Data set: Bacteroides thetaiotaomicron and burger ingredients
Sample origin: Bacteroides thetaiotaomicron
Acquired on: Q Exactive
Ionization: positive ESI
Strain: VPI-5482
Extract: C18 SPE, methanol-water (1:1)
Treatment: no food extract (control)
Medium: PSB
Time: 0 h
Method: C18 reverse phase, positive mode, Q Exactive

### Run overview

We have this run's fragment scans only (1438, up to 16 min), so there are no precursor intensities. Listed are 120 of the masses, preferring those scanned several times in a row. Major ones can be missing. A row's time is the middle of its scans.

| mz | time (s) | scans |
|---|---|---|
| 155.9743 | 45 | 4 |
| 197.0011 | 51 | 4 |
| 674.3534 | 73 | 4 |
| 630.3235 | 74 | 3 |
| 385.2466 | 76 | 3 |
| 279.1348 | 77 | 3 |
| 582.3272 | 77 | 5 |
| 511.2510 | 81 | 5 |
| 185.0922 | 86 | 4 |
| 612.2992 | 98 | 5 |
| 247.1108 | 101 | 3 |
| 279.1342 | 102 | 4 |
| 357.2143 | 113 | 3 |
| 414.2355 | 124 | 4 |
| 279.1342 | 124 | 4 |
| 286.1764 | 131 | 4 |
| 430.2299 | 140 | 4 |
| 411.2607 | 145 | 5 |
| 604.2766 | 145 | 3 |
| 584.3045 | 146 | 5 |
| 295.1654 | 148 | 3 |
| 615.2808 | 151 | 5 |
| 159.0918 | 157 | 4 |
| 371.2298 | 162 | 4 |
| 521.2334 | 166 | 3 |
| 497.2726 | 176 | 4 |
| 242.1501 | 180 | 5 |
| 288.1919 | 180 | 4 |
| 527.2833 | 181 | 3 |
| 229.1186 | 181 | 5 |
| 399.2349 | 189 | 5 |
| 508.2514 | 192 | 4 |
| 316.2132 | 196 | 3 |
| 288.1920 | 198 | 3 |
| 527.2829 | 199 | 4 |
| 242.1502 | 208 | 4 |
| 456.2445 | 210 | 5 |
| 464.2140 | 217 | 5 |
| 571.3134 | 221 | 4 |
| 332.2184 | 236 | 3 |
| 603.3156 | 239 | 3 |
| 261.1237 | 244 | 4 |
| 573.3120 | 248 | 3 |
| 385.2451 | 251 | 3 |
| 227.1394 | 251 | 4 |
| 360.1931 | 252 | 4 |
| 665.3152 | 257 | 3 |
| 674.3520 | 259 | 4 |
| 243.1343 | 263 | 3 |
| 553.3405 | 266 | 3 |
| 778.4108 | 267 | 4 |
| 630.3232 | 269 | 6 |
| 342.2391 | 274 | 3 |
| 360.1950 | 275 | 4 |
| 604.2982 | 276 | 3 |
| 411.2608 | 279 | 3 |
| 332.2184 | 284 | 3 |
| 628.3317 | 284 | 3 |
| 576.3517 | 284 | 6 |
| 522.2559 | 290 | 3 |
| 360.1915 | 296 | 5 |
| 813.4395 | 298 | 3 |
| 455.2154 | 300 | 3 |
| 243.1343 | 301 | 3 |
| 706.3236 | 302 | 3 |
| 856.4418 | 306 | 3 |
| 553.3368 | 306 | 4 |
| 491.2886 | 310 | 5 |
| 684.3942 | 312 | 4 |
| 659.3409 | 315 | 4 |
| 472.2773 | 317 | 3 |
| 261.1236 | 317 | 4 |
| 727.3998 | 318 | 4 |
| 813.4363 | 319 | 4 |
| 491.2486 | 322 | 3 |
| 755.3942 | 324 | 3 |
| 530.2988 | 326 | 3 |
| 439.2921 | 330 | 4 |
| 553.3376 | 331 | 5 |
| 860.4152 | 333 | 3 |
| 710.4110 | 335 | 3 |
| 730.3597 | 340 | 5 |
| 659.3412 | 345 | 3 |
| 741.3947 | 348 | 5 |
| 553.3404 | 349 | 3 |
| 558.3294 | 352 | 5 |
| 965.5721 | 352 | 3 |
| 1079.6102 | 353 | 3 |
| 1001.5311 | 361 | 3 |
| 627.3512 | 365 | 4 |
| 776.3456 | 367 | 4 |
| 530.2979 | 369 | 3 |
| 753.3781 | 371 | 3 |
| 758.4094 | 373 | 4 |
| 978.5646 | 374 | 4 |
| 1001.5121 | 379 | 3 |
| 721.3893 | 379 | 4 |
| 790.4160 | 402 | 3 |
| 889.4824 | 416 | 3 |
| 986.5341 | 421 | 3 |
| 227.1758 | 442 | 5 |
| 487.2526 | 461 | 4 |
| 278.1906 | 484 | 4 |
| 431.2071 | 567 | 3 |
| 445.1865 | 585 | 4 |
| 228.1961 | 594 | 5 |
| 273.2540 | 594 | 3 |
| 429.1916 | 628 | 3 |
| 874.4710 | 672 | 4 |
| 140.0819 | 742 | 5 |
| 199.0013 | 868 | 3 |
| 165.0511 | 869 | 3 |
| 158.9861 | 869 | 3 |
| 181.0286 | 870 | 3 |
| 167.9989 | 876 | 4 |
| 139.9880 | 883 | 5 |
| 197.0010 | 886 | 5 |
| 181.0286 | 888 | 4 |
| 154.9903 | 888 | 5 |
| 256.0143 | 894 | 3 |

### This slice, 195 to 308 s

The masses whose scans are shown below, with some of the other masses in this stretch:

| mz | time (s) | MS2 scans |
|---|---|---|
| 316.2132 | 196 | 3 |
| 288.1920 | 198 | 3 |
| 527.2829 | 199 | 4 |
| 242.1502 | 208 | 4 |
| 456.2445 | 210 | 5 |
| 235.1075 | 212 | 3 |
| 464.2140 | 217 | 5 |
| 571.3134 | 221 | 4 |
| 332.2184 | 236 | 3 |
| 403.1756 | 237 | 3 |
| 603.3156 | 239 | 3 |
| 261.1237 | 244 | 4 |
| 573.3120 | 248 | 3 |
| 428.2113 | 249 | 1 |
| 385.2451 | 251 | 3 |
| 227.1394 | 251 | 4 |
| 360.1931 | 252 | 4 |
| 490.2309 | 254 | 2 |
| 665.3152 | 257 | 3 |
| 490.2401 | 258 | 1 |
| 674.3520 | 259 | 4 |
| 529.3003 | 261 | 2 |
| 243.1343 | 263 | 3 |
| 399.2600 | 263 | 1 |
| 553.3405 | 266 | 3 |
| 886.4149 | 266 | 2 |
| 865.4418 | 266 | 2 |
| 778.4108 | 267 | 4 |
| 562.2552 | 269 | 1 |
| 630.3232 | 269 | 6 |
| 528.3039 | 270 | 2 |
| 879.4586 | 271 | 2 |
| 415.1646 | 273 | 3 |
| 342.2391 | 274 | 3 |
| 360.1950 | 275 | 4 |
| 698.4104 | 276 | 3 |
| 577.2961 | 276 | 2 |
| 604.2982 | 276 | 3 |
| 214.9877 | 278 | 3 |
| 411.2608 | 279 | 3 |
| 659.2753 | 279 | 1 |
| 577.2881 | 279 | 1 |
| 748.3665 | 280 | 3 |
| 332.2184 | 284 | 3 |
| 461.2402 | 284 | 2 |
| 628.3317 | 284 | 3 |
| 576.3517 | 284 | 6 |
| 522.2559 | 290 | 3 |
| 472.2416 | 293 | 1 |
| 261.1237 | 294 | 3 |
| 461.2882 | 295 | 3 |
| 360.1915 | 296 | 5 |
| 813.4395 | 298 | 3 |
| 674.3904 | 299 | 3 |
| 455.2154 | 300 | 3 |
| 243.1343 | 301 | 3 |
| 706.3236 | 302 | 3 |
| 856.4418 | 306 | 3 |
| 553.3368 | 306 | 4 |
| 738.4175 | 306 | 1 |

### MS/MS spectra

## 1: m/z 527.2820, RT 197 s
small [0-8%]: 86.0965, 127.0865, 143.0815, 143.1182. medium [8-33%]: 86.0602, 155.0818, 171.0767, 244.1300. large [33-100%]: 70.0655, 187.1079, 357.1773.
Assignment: C23H39N6O8+; most likely C23H38N6O8 as [M+H]+. No structure assigned.
Assigned peaks:
  357.1773 = C15H25N4O6+
  244.1300 = C10H18N3O4+
  187.1079 = C8H15N2O3+
  171.0767 = C7H11N2O3+
  155.0818 = C7H11N2O2+
  143.1182 = C7H15N2O+
  143.0815 = C6H11N2O2+
  127.0865 = C6H11N2O+
  86.0965 = C5H12N+
  86.0602 = C4H8NO+
  70.0655 = C4H8N+
Chance of each structure for C23H38N6O8 [M+H]+:
  0.08 CC(C)CC(NC(=O)CN)C(=O)N1CC(O)CC1C(=O)NCC(=O)N1CCCC1C(=O)NC(C)C(=O)O (in silico)
  0.04 CCC(C)C(NC(=O)CN)C(=O)N1CC(O)CC1C(=O)NCC(=O)N1CCCC1C(=O)NC(C)C(=O)O (in silico)
  0.88 not listed

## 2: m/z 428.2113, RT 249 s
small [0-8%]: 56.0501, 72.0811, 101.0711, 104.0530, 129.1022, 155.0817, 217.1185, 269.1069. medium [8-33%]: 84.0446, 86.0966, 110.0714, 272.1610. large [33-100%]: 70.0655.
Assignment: Low-mass fragments fit 155.0817 C7H11N2O2+, 129.1022 C6H13N2O+, 110.0714 C5H8N3+, 101.0711 C4H9N2O+, 86.0966 C5H12N+, 84.0446 C4H6NO+, 72.0811 C4H10N+, 70.0655 C4H8N+. Possible markers: 70.0655 (proline immonium). No confident formula. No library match.

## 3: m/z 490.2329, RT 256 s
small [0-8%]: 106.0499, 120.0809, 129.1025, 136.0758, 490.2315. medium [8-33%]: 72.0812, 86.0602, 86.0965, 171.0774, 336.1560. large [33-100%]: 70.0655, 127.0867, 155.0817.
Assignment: Low-mass fragments fit 155.0817 C7H11N2O2+, 127.0867 C6H11N2O+, 106.0499 C3H8NO3+, 86.0965 C5H12N+, 86.0602 C4H8NO+, 72.0812 C4H10N+, 70.0655 C4H8N+. Possible markers: 70.0655 (proline immonium). No confident formula. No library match.

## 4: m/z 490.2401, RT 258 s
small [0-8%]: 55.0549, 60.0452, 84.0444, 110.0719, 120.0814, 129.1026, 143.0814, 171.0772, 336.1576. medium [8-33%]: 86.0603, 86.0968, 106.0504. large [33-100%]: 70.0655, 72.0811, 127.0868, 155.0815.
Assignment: Ranked ion formulas (unconfirmed): C21H36N3O10+, score 0.53. If right, neutral C21H35N3O10, [M+H]+. Under C21H36N3O10+: assigned product ions: 171.0772 C7H11N2O3+, 155.0815 C7H11N2O2+, 143.0814 C6H11N2O2+, 129.1026 C6H13N2O+, 127.0868 C6H11N2O+, 120.0814 C8H10N+, 110.0719 C5H8N3+, 106.0504 C3H8NO3+, 86.0968 C5H12N+, 86.0603 C4H8NO+, 84.0444 C4H6NO+, 72.0811 C4H10N+, 70.0655 C4H8N+, 60.0452 C2H6NO+, 55.0549 C4H7+. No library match.

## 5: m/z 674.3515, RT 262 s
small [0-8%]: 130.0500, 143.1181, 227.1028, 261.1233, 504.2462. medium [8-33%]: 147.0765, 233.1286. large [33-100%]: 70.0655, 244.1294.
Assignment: Tentatively CC(N)C(=O)NC(C(=O)N1CCCC1C(=O)NC(Cc1ccc(O)cc1)C(=O)N1CCCC1C(=O)NC(CCC(N)=O)C(=O)O)C(C)C or a related isomer (C32H47N7O9, [M+H]+). Class: Carboxylic acids and derivatives.
Assigned peaks:
  504.2462 = C24H34N5O7+
  261.1233 = C14H17N2O3+
  244.1294 = C10H18N3O4+
  233.1286 = C13H17N2O2+
  227.1028 = C10H15N2O4+
  147.0765 = C5H11N2O3+
  143.1181 = C7H15N2O+
  130.0500 = C5H8NO3+
  70.0655 = C4H8N+
Chance of each structure for C32H47N7O9 [M+H]+:
  0.37 CC(N)C(=O)NC(C(=O)N1CCCC1C(=O)NC(Cc1ccc(O)cc1)C(=O)N1CCCC1C(=O)NC(CCC(N)=O)C(=O)O)C(C)C
  0.63 not listed

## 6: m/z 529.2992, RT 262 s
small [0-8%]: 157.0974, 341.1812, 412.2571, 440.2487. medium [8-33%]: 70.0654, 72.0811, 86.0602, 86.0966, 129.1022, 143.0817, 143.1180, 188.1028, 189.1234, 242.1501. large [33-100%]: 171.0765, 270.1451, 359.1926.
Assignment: C23H41N6O8+; most likely C23H40N6O8 as [M+H]+. No structure assigned. Class: Carboxylic acids and derivatives.
Assigned peaks:
  359.1926 = C15H27N4O6+
  341.1812 = C15H25N4O5+
  270.1451 = C12H20N3O4+
  242.1501 = C11H20N3O3+
  189.1234 = C8H17N2O3+
  188.1028 = C7H14N3O3+
  171.0765 = C7H11N2O3+
  157.0974 = C7H13N2O2+
  143.1180 = C7H15N2O+
  143.0817 = C6H11N2O2+
  129.1022 = C6H13N2O+
  86.0966 = C5H12N+
  86.0602 = C4H8NO+
  72.0811 = C4H10N+
  70.0654 = C4H8N+

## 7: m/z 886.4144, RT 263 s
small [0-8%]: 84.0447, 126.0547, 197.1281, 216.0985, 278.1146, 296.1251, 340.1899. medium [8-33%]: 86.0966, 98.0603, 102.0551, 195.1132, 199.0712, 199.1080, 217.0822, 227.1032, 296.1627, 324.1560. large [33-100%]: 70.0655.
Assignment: Low-mass fragments fit 126.0547 C6H8NO2+, 102.0551 C4H8NO2+, 98.0603 C5H8NO+, 86.0966 C5H12N+, 84.0447 C4H6NO+, 70.0655 C4H8N+. Possible markers: 70.0655 (proline immonium). No confident formula. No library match.

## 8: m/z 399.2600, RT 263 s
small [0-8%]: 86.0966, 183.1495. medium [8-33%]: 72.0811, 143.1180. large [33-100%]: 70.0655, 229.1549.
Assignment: Tentatively CCC(C)C(NC(=O)C1CCCN1C(=O)C(NC(=O)C(C)N)C(C)C)C(=O)O or a related isomer (C19H34N4O5, [M+H]+).
Assigned peaks:
  229.1549 = C11H21N2O3+
  183.1495 = C10H19N2O+
  143.1180 = C7H15N2O+
  86.0966 = C5H12N+
  72.0811 = C4H10N+
  70.0655 = C4H8N+
Chance of each structure for C19H34N4O5 [M+H]+:
  0.36 CCC(C)C(NC(=O)C1CCCN1C(=O)C(NC(=O)C(C)N)C(C)C)C(=O)O
  0.03 CC(C)CC(NC(=O)C1CCCN1C(=O)C(NC(=O)C(C)N)C(C)C)C(=O)O (in silico)
  0.61 not listed

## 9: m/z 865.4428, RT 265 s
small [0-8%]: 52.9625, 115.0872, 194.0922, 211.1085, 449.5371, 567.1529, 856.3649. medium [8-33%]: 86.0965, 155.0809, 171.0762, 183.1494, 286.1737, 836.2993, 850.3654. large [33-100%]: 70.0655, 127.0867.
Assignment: Low-mass fragments fit 171.0762 C7H11N2O3+, 127.0867 C6H11N2O+, 115.0872 C5H11N2O+, 86.0965 C5H12N+, 70.0655 C4H8N+. Possible markers: 70.0655 (proline immonium). No confident formula. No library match.

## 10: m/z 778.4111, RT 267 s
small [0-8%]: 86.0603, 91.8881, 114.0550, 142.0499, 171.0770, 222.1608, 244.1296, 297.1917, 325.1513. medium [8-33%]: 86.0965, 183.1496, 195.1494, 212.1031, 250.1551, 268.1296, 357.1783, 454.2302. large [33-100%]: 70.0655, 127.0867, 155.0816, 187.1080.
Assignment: C35H56N9O11+; most likely C35H55N9O11 as [M+H]+. No structure assigned. Class: Polypeptides.
Assigned peaks:
  268.1296 = C12H18N3O4+
  250.1551 = C13H20N3O2+
  244.1296 = C10H18N3O4+
  222.1608 = C12H20N3O+
  212.1031 = C9H14N3O3+
  195.1494 = C11H19N2O+
  187.1080 = C8H15N2O3+
  183.1496 = C10H19N2O+
  171.0770 = C7H11N2O3+
  155.0816 = C7H11N2O2+
  142.0499 = C6H8NO3+
  127.0867 = C6H11N2O+
  114.0550 = C5H8NO2+
  86.0965 = C5H12N+
  86.0603 = C4H8NO+
  70.0655 = C4H8N+
Chance of each structure for C35H55N9O11 [M+H]+:
  0.11 CC(C)CC(NC(=O)C1CCCN1C(=O)CN)C(=O)NCC(=O)N1CCCC1C(=O)N1CC(O)CC1C(=O)NCC(=O)N1CCCC1C(=O)NC(C)C(=O)O (in silico)
  0.89 not listed

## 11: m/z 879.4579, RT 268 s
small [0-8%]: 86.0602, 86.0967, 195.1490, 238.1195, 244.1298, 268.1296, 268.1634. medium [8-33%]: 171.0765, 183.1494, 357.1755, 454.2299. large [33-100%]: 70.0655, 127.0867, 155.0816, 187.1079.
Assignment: Tentative composition C39H63N10O13+.
Assigned peaks:
  268.1634 = C9H18N9O+
  268.1296 = C12H18N3O4+
  238.1195 = C11H16N3O3+
  195.1490 = C11H19N2O+
  187.1079 = C8H15N2O3+
  183.1494 = C10H19N2O+
  171.0765 = C7H11N2O3+
  155.0816 = C7H11N2O2+
  127.0867 = C6H11N2O+
  86.0967 = C5H12N+
  86.0602 = C4H8NO+
  70.0655 = C4H8N+

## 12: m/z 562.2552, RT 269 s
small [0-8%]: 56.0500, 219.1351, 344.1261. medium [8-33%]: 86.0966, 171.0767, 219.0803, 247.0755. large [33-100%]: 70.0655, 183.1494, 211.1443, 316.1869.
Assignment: C23H40N5O9S+; most likely C23H39N5O9S as [M+H]+. No structure assigned. Class: Polypeptides.
Assigned peaks:
  316.1869 = C14H26N3O5+
  211.1443 = C11H19N2O2+
  183.1494 = C10H19N2O+
  171.0767 = C7H11N2O3+
  86.0966 = C5H12N+
  70.0655 = C4H8N+
  56.0500 = C3H6N+
Chance of each structure for C23H39N5O9S [M+H]+:
  0.11 CSCCC(NC(=O)C(N)CC(=O)O)C(=O)N1CCCC1C(=O)NC(CC(C)C)C(=O)NC(CO)C(=O)O (in silico)
  0.89 not listed

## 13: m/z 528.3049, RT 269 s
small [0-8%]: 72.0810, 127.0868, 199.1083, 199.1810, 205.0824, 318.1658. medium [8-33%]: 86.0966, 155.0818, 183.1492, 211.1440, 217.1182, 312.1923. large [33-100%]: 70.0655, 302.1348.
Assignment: C24H42N5O8+; most likely C24H41N5O8 as [M+H]+. No structure assigned. Class: Polypeptides.
Assigned peaks:
  318.1658 = C13H24N3O6+
  312.1923 = C15H26N3O4+
  302.1348 = C12H20N3O6+
  217.1182 = C9H17N2O4+
  211.1440 = C11H19N2O2+
  205.0824 = C7H13N2O5+
  199.1810 = C11H23N2O+
  199.1083 = C9H15N2O3+
  183.1492 = C10H19N2O+
  155.0818 = C7H11N2O2+
  127.0868 = C6H11N2O+
  86.0966 = C5H12N+
  72.0810 = C4H10N+
  70.0655 = C4H8N+

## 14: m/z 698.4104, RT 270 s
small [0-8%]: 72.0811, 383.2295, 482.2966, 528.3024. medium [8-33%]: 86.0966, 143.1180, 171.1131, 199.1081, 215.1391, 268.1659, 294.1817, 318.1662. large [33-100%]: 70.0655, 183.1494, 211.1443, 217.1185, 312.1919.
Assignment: C32H56N7O10+; most likely C32H55N7O10 as [M+H]+. No structure assigned.
Assigned peaks:
  528.3024 = C24H42N5O8+
  383.2295 = C18H31N4O5+
  318.1662 = C13H24N3O6+
  312.1919 = C15H26N3O4+
  294.1817 = C15H24N3O3+
  268.1659 = C13H22N3O3+
  217.1185 = C9H17N2O4+
  215.1391 = C10H19N2O3+
  211.1443 = C11H19N2O2+
  199.1081 = C9H15N2O3+
  183.1494 = C10H19N2O+
  171.1131 = C8H15N2O2+
  143.1180 = C7H15N2O+
  86.0966 = C5H12N+
  72.0811 = C4H10N+
  70.0655 = C4H8N+

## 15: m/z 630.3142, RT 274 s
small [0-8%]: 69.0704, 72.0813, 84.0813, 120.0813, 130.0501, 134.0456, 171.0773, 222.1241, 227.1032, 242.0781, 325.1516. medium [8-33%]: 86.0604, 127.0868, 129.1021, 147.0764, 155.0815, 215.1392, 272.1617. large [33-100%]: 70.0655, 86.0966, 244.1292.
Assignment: Low-mass fragments fit 155.0815 C7H11N2O2+, 147.0764 C5H11N2O3+, 130.0501 C5H8NO3+, 129.1021 C6H13N2O+, 127.0868 C6H11N2O+, 120.0813 C8H10N+, 86.0966 C5H12N+, 86.0604 C4H8NO+, 84.0813 C5H10N+, 72.0813 C4H10N+, 70.0655 C4H8N+, 69.0704 C5H9+. Possible markers: 86.0966 (leucine or isoleucine immonium), 70.0655 (proline immonium). Ranked ion formulas (unconfirmed): C31H44N5O9+, score 0.09. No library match.

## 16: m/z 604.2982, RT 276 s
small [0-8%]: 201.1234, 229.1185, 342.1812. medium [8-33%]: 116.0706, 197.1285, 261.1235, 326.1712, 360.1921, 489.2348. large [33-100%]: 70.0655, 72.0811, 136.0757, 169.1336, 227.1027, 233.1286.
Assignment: Tentatively beta-casochemotide-1, CC(C)C(NC(=O)C1CCCN1C(=O)C(N)Cc1ccc(O)cc1)C(=O)NC(CCC(=O)O)C(=O)N1CCCC1C(=O)O or a related isomer (C29H41N5O9, [M+H]+). Class: Polypeptides.
Assigned peaks:
  489.2348 = C24H33N4O7+
  360.1921 = C19H26N3O4+
  342.1812 = C19H24N3O3+
  326.1712 = C15H24N3O5+
  261.1235 = C14H17N2O3+
  233.1286 = C13H17N2O2+
  229.1185 = C10H17N2O4+
  227.1027 = C10H15N2O4+
  201.1234 = C9H17N2O3+
  197.1285 = C10H17N2O2+
  169.1336 = C9H17N2O+
  136.0757 = C8H10NO+
  116.0706 = C5H10NO2+
  72.0811 = C4H10N+
  70.0655 = C4H8N+
Chance of each structure for C29H41N5O9 [M+H]+:
  0.50 beta-casochemotide-1, CC(C)C(NC(=O)C1CCCN1C(=O)C(N)Cc1ccc(O)cc1)C(=O)NC(CCC(=O)O)C(=O)N1CCCC1C(=O)O
  0.50 not listed

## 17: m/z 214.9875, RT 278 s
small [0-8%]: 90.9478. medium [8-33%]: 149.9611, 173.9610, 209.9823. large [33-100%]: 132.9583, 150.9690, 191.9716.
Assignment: Likely inorganic or metal-containing ion.

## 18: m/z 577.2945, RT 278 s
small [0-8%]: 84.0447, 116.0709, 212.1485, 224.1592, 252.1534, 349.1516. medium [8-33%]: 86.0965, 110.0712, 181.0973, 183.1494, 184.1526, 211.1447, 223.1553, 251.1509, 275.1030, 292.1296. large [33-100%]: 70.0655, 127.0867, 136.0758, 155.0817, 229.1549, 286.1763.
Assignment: Low-mass fragments fit 155.0817 C7H11N2O2+, 136.0758 C8H10NO+, 127.0867 C6H11N2O+, 116.0709 C5H10NO2+, 110.0712 C5H8N3+, 86.0965 C5H12N+, 70.0655 C4H8N+. Possible markers: 136.0758 (tyrosine immonium), 70.0655 (proline immonium). Ranked ion formulas (unconfirmed): C22H41N8O10+, score 0.19. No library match.

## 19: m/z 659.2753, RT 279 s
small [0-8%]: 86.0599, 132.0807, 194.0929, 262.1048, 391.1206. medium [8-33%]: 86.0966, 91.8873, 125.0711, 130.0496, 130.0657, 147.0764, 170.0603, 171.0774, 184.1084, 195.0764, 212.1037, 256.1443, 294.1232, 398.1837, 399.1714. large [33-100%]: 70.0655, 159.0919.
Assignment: Low-mass fragments fit 159.0919 C10H11N2+, 147.0764 C5H11N2O3+, 132.0807 C9H10N+, 130.0657 C9H8N+, 130.0496 C5H8NO3+, 125.0711 C6H9N2O+, 86.0966 C5H12N+, 86.0599 C4H8NO+, 70.0655 C4H8N+. Possible markers: 159.0919 (tryptophan immonium), 70.0655 (proline immonium). No confident formula. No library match.

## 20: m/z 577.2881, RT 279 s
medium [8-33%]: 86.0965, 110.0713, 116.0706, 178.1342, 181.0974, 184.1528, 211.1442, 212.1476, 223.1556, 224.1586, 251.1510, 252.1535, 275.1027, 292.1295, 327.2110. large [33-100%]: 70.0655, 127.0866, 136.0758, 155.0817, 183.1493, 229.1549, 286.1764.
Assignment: Low-mass fragments fit 155.0817 C7H11N2O2+, 136.0758 C8H10NO+, 127.0866 C6H11N2O+, 116.0706 C5H10NO2+, 110.0713 C5H8N3+, 86.0965 C5H12N+, 70.0655 C4H8N+. Possible markers: 136.0758 (tyrosine immonium), 110.0713 (histidine immonium), 86.0965 (leucine or isoleucine immonium). No confident formula. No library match.

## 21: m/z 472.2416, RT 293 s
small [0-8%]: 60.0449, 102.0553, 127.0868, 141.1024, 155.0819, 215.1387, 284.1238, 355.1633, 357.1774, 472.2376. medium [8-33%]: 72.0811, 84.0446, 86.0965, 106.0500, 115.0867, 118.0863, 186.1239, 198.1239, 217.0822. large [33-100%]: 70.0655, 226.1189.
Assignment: C20H34N5O8+; most likely C20H33N5O8 as [M+H]+. No structure assigned.
Assigned peaks:
  472.2376 = C20H34N5O8+ precursor
  357.1774 = C15H25N4O6+
  284.1238 = C12H18N3O5+
  226.1189 = C10H16N3O3+
  217.0822 = C8H13N2O5+
  215.1387 = C10H19N2O3+
  198.1239 = C9H16N3O2+
  186.1239 = C8H16N3O2+
  155.0819 = C7H11N2O2+
  141.1024 = C7H13N2O+
  127.0868 = C6H11N2O+
  118.0863 = C5H12NO2+
  115.0867 = C5H11N2O+
  106.0500 = C3H8NO3+
  102.0553 = C4H8NO2+
  86.0965 = C5H12N+
  84.0446 = C4H6NO+
  72.0811 = C4H10N+
  70.0655 = C4H8N+
  60.0449 = C2H6NO+
Chance of each structure for C20H33N5O8 [M+H]+:
  0.12 CC(C)C(NC(=O)C(CCC(=O)O)NC(=O)C(CCC(N)=O)NC(=O)C1CCCN1)C(=O)O (in silico)
  0.88 not listed

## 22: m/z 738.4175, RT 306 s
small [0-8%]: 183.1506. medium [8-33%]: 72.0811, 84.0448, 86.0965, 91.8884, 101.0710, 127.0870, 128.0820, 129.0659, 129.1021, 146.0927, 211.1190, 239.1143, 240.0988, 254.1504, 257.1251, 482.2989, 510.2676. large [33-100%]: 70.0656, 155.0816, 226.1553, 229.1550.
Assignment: C33H56N9O10+; most likely C33H55N9O10 as [M+H]+. No structure assigned.
Assigned peaks:
  510.2676 = C22H36N7O7+
  254.1504 = C12H20N3O3+
  239.1143 = C10H15N4O3+
  229.1550 = C11H21N2O3+
  226.1553 = C11H20N3O2+
  211.1190 = C9H15N4O2+
  155.0816 = C7H11N2O2+
  146.0927 = C5H12N3O2+
  129.1021 = C6H13N2O+
  129.0659 = C5H9N2O2+
  128.0820 = C5H10N3O+
  127.0870 = C6H11N2O+
  101.0710 = C4H9N2O+
  86.0965 = C5H12N+
  84.0448 = C4H6NO+
  72.0811 = C4H10N+
  70.0656 = C4H8N+

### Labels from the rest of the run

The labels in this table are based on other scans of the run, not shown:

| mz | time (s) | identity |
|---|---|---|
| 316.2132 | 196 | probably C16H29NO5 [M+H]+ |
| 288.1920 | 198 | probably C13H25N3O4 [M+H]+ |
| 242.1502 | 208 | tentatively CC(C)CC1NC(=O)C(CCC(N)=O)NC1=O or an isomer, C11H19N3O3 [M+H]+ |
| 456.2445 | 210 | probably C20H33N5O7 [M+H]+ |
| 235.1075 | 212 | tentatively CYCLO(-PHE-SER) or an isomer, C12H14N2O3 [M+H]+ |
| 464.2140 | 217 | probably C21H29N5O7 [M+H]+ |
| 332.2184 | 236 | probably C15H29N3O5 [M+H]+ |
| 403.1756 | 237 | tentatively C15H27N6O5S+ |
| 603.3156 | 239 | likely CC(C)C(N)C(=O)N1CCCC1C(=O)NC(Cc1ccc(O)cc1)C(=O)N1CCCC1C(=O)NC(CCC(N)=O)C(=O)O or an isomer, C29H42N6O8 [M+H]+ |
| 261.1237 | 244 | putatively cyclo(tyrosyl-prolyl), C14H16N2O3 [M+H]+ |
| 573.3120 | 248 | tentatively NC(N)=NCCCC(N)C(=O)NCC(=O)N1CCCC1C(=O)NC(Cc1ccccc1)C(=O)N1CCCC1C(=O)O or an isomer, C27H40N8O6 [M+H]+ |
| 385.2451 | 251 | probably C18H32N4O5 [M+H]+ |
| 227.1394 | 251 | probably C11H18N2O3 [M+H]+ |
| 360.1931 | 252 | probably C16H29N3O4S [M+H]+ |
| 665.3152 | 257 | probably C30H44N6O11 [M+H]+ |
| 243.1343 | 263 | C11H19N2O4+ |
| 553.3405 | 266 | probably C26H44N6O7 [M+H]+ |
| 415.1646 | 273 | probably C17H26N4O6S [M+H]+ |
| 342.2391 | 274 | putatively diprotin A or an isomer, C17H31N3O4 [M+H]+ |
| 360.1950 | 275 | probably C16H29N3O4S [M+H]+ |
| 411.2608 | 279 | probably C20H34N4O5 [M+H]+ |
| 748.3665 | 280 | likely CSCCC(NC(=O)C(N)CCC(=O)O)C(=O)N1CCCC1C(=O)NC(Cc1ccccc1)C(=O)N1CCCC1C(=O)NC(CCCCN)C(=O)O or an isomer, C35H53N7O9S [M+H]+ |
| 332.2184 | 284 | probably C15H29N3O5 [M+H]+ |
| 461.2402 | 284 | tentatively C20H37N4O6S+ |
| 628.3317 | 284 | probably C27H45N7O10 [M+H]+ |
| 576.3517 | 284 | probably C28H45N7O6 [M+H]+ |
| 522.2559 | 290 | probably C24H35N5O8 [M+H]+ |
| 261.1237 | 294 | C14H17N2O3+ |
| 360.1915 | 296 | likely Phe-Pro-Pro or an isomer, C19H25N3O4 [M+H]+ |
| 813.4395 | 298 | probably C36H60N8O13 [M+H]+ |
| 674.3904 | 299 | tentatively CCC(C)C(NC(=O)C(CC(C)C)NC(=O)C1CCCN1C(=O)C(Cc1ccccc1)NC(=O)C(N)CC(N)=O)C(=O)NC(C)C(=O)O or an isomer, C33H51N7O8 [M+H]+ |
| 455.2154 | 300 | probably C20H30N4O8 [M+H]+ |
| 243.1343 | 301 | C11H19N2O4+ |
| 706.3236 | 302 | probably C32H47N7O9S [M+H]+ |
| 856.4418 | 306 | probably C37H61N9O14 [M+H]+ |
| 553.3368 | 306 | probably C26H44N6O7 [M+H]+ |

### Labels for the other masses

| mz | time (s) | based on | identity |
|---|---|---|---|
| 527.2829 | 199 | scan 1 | probably C23H38N6O8 [M+H]+ |
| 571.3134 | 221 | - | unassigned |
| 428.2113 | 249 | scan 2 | unassigned |
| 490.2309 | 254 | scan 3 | unassigned |
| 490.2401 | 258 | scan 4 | unassigned |
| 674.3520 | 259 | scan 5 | tentatively CC(N)C(=O)NC(C(=O)N1CCCC1C(=O)NC(Cc1ccc(O)cc1)C(=O)N1CCCC1C(=O)NC(CCC(N)=O)C(=O)O)C(C)C or an isomer, C32H47N7O9 [M+H]+ |
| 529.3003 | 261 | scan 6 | probably C23H40N6O8 [M+H]+ |
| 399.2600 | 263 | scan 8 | tentatively CCC(C)C(NC(=O)C1CCCN1C(=O)C(NC(=O)C(C)N)C(C)C)C(=O)O or an isomer, C19H34N4O5 [M+H]+ |
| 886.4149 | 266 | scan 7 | unassigned |
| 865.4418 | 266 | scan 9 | unassigned |
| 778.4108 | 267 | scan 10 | probably C35H55N9O11 [M+H]+ |
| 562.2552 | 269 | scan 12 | probably C23H39N5O9S [M+H]+ |
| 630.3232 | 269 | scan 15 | unassigned |
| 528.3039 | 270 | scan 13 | probably C24H41N5O8 [M+H]+ |
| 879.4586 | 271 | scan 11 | tentatively C39H63N10O13+ |
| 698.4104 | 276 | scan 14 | probably C32H55N7O10 [M+H]+ |
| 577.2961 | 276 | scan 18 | unassigned |
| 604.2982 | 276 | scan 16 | tentatively beta-casochemotide-1 or an isomer, C29H41N5O9 [M+H]+ |
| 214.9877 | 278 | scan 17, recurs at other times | probably an inorganic or metal-containing ion (perhaps background, or a peak's tail) |
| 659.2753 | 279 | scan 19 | unassigned |
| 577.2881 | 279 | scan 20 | unassigned |
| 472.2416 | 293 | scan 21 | probably C20H33N5O8 [M+H]+ |
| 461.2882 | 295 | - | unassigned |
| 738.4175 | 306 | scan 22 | probably C33H55N9O10 [M+H]+ |